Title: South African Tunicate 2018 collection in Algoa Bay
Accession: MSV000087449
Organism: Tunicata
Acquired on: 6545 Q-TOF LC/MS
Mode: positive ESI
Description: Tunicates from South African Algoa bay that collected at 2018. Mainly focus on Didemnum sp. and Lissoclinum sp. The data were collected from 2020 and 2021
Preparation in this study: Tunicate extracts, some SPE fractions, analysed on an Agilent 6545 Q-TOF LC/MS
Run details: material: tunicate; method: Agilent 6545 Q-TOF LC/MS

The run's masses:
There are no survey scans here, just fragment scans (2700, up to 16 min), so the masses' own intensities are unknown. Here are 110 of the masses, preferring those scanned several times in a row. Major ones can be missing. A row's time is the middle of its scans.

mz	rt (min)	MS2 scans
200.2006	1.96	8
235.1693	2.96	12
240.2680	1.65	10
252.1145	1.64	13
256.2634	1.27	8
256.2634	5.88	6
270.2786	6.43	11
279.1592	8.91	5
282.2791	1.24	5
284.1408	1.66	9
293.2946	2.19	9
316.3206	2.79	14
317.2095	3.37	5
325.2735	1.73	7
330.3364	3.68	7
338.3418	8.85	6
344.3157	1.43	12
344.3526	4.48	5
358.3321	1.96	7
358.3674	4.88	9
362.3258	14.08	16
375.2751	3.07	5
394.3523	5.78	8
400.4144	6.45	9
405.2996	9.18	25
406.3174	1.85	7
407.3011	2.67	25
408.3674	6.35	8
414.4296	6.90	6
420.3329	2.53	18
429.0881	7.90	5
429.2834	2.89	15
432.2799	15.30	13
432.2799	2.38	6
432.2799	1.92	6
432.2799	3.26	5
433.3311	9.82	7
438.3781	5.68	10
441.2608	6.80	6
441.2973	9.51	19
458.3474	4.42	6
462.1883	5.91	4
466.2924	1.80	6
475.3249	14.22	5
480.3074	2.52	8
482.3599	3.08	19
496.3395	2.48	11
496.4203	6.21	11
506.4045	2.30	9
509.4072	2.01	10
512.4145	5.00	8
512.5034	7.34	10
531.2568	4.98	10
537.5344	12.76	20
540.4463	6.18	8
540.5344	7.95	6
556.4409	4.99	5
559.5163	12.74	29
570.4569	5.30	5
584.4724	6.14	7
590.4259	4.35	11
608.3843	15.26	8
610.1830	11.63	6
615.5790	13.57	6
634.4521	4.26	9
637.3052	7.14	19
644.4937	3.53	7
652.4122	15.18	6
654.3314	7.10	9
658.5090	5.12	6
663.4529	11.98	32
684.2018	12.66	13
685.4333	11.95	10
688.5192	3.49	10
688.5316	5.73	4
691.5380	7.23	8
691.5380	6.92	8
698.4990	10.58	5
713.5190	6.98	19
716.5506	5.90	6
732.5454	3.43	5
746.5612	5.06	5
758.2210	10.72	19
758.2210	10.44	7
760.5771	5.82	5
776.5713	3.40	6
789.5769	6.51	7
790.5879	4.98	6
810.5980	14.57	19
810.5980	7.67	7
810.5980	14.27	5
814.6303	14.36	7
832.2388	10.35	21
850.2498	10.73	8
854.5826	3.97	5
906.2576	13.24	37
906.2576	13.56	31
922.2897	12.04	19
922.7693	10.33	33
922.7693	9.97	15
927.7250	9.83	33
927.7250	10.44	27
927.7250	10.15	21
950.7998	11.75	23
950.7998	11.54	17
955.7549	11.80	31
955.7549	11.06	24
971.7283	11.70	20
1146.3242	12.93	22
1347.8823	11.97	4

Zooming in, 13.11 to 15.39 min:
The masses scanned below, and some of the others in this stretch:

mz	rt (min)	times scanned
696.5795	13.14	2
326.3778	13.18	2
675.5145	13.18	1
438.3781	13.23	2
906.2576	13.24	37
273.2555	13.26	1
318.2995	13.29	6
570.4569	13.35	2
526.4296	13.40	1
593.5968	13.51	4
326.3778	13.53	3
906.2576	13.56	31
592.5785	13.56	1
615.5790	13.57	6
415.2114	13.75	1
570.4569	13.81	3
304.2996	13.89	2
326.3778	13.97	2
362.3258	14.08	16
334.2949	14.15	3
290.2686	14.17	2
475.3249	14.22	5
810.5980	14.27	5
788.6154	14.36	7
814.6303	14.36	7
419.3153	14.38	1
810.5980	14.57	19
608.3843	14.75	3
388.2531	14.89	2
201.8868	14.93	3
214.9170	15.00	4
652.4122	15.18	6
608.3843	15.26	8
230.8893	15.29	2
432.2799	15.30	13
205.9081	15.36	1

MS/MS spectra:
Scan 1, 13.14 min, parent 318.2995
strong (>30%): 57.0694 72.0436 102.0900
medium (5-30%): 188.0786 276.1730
Ion formula probably C18H40NO3+. (p = 0.89).
Annotated peaks:
m/z 72.0436 C3H6NO+
m/z 57.0694 C4H9+
Structure candidates for C18H36O3 [M+NH4]+, most likely first:
2-hydroxyoctadecanoate, CCCCCCCCCCCCCCCCC(O)C(=O)O, p=10%
not listed, p=90%

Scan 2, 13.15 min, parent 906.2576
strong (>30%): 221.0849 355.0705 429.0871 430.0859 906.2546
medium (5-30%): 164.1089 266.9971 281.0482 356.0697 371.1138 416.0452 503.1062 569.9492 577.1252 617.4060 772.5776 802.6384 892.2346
Likely siloxane background ion. This scan alone may not settle the call. (p = 0.93)

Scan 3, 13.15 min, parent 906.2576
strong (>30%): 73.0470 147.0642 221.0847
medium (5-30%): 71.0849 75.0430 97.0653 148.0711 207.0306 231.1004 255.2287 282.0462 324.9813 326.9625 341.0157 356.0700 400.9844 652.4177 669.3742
Likely siloxane background ion. (p = 0.95)

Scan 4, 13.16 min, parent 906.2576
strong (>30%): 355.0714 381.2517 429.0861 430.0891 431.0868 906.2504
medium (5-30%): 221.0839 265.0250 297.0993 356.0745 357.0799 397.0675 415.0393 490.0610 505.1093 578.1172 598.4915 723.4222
Likely siloxane background ion. This scan alone may not settle the call. (p = 0.93)

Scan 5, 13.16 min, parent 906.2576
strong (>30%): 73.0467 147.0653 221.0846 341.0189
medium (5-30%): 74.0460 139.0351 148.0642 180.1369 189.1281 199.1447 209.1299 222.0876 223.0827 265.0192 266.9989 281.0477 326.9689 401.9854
Likely siloxane background ion. (p = 0.95)

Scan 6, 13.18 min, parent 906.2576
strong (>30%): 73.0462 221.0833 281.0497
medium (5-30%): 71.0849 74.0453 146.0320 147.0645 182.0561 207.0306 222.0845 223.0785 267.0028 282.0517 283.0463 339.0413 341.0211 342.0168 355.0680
Small ions: 71.0849 C5H11+. No formula scored well. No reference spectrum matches.

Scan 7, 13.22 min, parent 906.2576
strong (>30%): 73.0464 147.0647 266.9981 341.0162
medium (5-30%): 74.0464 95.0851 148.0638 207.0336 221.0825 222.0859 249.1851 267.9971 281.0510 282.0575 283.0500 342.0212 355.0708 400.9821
Small ions: 95.0851 C7H11+. No formula scored well. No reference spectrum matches.

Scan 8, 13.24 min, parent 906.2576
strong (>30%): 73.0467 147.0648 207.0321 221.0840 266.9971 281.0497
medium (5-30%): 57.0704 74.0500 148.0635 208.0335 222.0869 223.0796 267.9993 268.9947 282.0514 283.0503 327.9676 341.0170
Likely siloxane background ion. (p = 0.95)

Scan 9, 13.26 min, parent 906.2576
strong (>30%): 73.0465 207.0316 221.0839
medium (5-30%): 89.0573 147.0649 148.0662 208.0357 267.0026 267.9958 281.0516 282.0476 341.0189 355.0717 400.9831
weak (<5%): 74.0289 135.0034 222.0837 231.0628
Likely siloxane background ion. (p = 0.95)

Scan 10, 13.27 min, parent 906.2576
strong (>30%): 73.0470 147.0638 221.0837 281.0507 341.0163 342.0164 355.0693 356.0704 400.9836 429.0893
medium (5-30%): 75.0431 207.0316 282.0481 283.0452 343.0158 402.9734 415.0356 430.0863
Small ions: 75.0431 C3H7O2+. No formula scored well. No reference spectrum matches.

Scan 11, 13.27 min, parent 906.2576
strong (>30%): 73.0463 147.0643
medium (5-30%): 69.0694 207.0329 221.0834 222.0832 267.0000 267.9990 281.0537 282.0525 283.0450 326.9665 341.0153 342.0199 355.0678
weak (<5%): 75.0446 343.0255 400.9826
Likely siloxane background ion. (p = 0.95)

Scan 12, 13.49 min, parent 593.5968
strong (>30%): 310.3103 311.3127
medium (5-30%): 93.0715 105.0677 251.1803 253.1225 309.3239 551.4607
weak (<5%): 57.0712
Ion formula probably C38H77N2O2+. This scan alone may not settle the call. (p = 0.72).
Annotated peaks:
m/z 310.3103 C20H40NO+
Structure candidates for C38H76N2O2 [M+H]+, most likely first:
CCCCCCCCCCCCCCCCCC(=O)NCCNC(=O)CCCCCCCCCCCCCCCCC, p=29%
CC(C)CCCCCCCCCCCCCCC(=O)NCCNC(=O)CCCCCCCCCCCCCCC(C)C, p=6%
not listed, p=65%

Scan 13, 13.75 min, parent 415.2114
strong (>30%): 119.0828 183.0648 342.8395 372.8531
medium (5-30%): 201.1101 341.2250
Ion formula probably C24H31O6+. This scan alone may not settle the call. Some main peaks are unassigned, so the spectrum may be mixed.

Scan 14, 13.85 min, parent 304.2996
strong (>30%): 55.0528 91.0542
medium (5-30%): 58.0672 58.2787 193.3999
The ion is C21H38N+. (p = 1.00). Likely class: Benzene and substituted derivatives.
Annotated peaks:
m/z 91.0542 C7H7+

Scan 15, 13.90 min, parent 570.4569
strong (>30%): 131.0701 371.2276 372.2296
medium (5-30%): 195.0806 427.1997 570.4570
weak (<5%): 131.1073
Likely formula C29H60O9 ([M+NH4]+, ion C29H64NO9+). This scan alone may not settle the call. (p = 0.83).
Annotated peaks:
m/z 570.4570 C29H64NO9+ precursor
m/z 371.2276 C16H35O9+ (loss of C13H29N)
m/z 131.0701 C6H11O3+
Structure candidates for C29H60O9 [M+NH4]+, most likely first:
CCCCCCCCCCCC(C)OCCOCCOCCOCCOCCOCCOCCOCCO, p=21%
CCCCCCCCCCCCCOCCOCCOCCOCCOCCOCCOCCOCCO, p=11%
CCCCCCCCCCC(CC)OCCOCCOCCOCCOCCOCCOCCOCCO (in silico), p=3%
CCCCCCC(CCCCCC)OCCOCCOCCOCCOCCOCCOCCOCCO (in silico), p=3%
not listed, p=62%

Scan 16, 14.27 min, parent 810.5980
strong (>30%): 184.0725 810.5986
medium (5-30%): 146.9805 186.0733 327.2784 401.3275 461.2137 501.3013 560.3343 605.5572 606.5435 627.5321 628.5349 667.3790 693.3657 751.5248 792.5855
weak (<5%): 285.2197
The ion is C44H86NNaO8P+. (p = 0.97). Likely class: Glycerophospholipids. Another ion of the same compound would help confirm this.
Annotated peaks:
m/z 810.5986 C44H86NNaO8P+ precursor
m/z 792.5855 C44H84NNaO7P+ (loss of H2O)
m/z 751.5248 C41H77NaO8P+ (loss of C3H9N)
m/z 401.3275 C23H45O5+
m/z 186.0733 C6H13NNaO4+

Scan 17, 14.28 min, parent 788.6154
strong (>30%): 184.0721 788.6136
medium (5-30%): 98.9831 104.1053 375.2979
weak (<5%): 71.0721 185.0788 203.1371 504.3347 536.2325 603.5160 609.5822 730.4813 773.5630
[M+H]+ of PC 36:1, C44H86NO8P (rule-based lipid annotation). Only the total of carbons and double bonds is known.
Annotated peaks:
m/z 788.6136 C44H87NO8P+ precursor
m/z 98.9831 H4O4P+

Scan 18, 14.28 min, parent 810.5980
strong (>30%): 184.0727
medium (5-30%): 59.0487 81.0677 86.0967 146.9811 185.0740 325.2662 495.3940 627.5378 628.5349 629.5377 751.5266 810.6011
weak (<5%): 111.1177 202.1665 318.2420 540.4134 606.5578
The ion is C44H86NNaO8P+. (p = 0.96). Likely class: Glycerophospholipids. Another ion of the same compound would help confirm this.
Annotated peaks:
m/z 810.6011 C44H86NNaO8P+ precursor
m/z 751.5266 C41H77NaO8P+ (loss of C3H9N)
m/z 627.5378 C41H71O4+
m/z 540.4134 C29H60NNaO4P+
m/z 146.9811 C2H5NaO4P+
m/z 111.1177 C8H15+
m/z 86.0967 C5H12N+
m/z 59.0487 C3H7O+

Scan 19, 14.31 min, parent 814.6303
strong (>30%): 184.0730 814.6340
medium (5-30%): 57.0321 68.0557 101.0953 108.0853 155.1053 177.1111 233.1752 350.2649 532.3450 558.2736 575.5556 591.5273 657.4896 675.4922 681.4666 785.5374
Lipid: PC 38:2 (C46H88NO8P, [M+H]+).
Annotated peaks:
m/z 814.6340 C46H89NO8P+ precursor
m/z 675.4922 C37H72O8P+ (loss of C9H17N)
m/z 233.1752 C12H25O4+
m/z 101.0953 C6H13O+

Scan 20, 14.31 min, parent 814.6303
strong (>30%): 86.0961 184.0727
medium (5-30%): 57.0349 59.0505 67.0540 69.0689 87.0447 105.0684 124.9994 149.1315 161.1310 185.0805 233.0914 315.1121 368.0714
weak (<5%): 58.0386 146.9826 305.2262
Likely formula C46H88NO8P ([M+H]+, ion C46H89NO8P+). (p = 0.91). Likely class: Glycerophospholipids.
Annotated peaks:
m/z 185.0805 C9H13O4+
m/z 149.1315 C11H17+
m/z 124.9994 C2H6O4P+
m/z 87.0447 C4H7O2+
m/z 86.0961 C5H12N+
m/z 69.0689 C5H9+
m/z 67.0540 C5H7+

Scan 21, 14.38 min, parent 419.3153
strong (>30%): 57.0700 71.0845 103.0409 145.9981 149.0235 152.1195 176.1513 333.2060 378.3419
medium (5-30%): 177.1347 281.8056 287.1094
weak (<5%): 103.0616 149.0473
Likely formula C26H42O4 ([M+H]+, ion C26H43O4+). (p = 0.81). Likely class: Benzene and substituted derivatives.
Annotated peaks:
m/z 333.2060 C20H29O4+ (loss of C6H14)
m/z 149.0235 C8H5O3+
m/z 71.0845 C5H11+
m/z 57.0700 C4H9+
Structure candidates for C26H42O4 [M+H]+, most likely first:
Maxacalcitol, C=C1C(=CC=C2CCCC3(C)C2CCC3C(C)OCCC(C)(C)O)CC(O)CC1O, p=11%
Diisononyl phthalate, CC(C)CCCCCCOC(=O)c1ccccc1C(=O)OCCCCCCC(C)C, p=7%
bis(3,4,4-trimethylhexyl) benzene-1,2-dicarboxylate, CCC(C)(C)C(C)CCOC(=O)c1ccccc1C(=O)OCCC(C)C(C)(C)CC, p=4%
CC(C)CCCCCCCCOC(=O)c1ccccc1C(=O)OCCCCC(C)C, p=3%
not listed, p=75%

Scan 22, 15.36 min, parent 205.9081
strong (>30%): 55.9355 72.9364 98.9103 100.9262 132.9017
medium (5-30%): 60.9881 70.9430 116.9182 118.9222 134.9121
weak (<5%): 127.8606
Likely inorganic or metal-containing ion. (p = 0.65)

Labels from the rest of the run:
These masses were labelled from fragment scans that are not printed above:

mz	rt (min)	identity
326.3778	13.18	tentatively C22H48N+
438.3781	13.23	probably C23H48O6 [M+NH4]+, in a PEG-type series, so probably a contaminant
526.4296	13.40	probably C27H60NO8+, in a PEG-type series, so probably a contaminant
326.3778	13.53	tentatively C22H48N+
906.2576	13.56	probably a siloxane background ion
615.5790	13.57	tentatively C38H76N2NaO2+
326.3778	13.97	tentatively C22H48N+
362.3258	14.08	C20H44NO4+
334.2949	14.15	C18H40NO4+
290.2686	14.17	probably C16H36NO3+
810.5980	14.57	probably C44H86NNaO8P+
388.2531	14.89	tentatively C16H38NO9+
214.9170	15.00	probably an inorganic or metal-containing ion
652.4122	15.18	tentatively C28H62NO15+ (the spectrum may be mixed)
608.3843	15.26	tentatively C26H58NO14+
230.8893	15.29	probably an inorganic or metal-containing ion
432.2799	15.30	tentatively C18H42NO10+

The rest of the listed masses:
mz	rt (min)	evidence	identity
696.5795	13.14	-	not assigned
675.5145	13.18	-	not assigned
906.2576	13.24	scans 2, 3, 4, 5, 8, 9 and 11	probably a siloxane background ion
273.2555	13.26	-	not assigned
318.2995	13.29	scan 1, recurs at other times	tentatively C18H40NO3+ (perhaps background, or a peak's tail)
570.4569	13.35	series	likely an ethoxylated polymer, one of a series with steps of C2H4O
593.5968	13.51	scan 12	tentatively C38H77N2O2+
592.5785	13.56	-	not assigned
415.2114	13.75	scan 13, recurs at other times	tentatively C24H31O6+ (the spectrum may be mixed) (perhaps background, or a peak's tail)
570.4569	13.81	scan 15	probably C29H60O9 [M+NH4]+, in a PEG-type series, so probably a contaminant
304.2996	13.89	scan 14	C21H38N+
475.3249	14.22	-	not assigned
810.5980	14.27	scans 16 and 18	probably C44H86NNaO8P+
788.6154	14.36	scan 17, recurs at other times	PC 36:1, C44H86NO8P [M+H]+ (perhaps background, or a peak's tail)
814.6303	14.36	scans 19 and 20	PC 38:2, C46H88NO8P [M+H]+
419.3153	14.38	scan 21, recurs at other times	probably C26H42O4 [M+H]+ (perhaps background, or a peak's tail)
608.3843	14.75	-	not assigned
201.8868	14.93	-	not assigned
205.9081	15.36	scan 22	probably an inorganic or metal-containing ion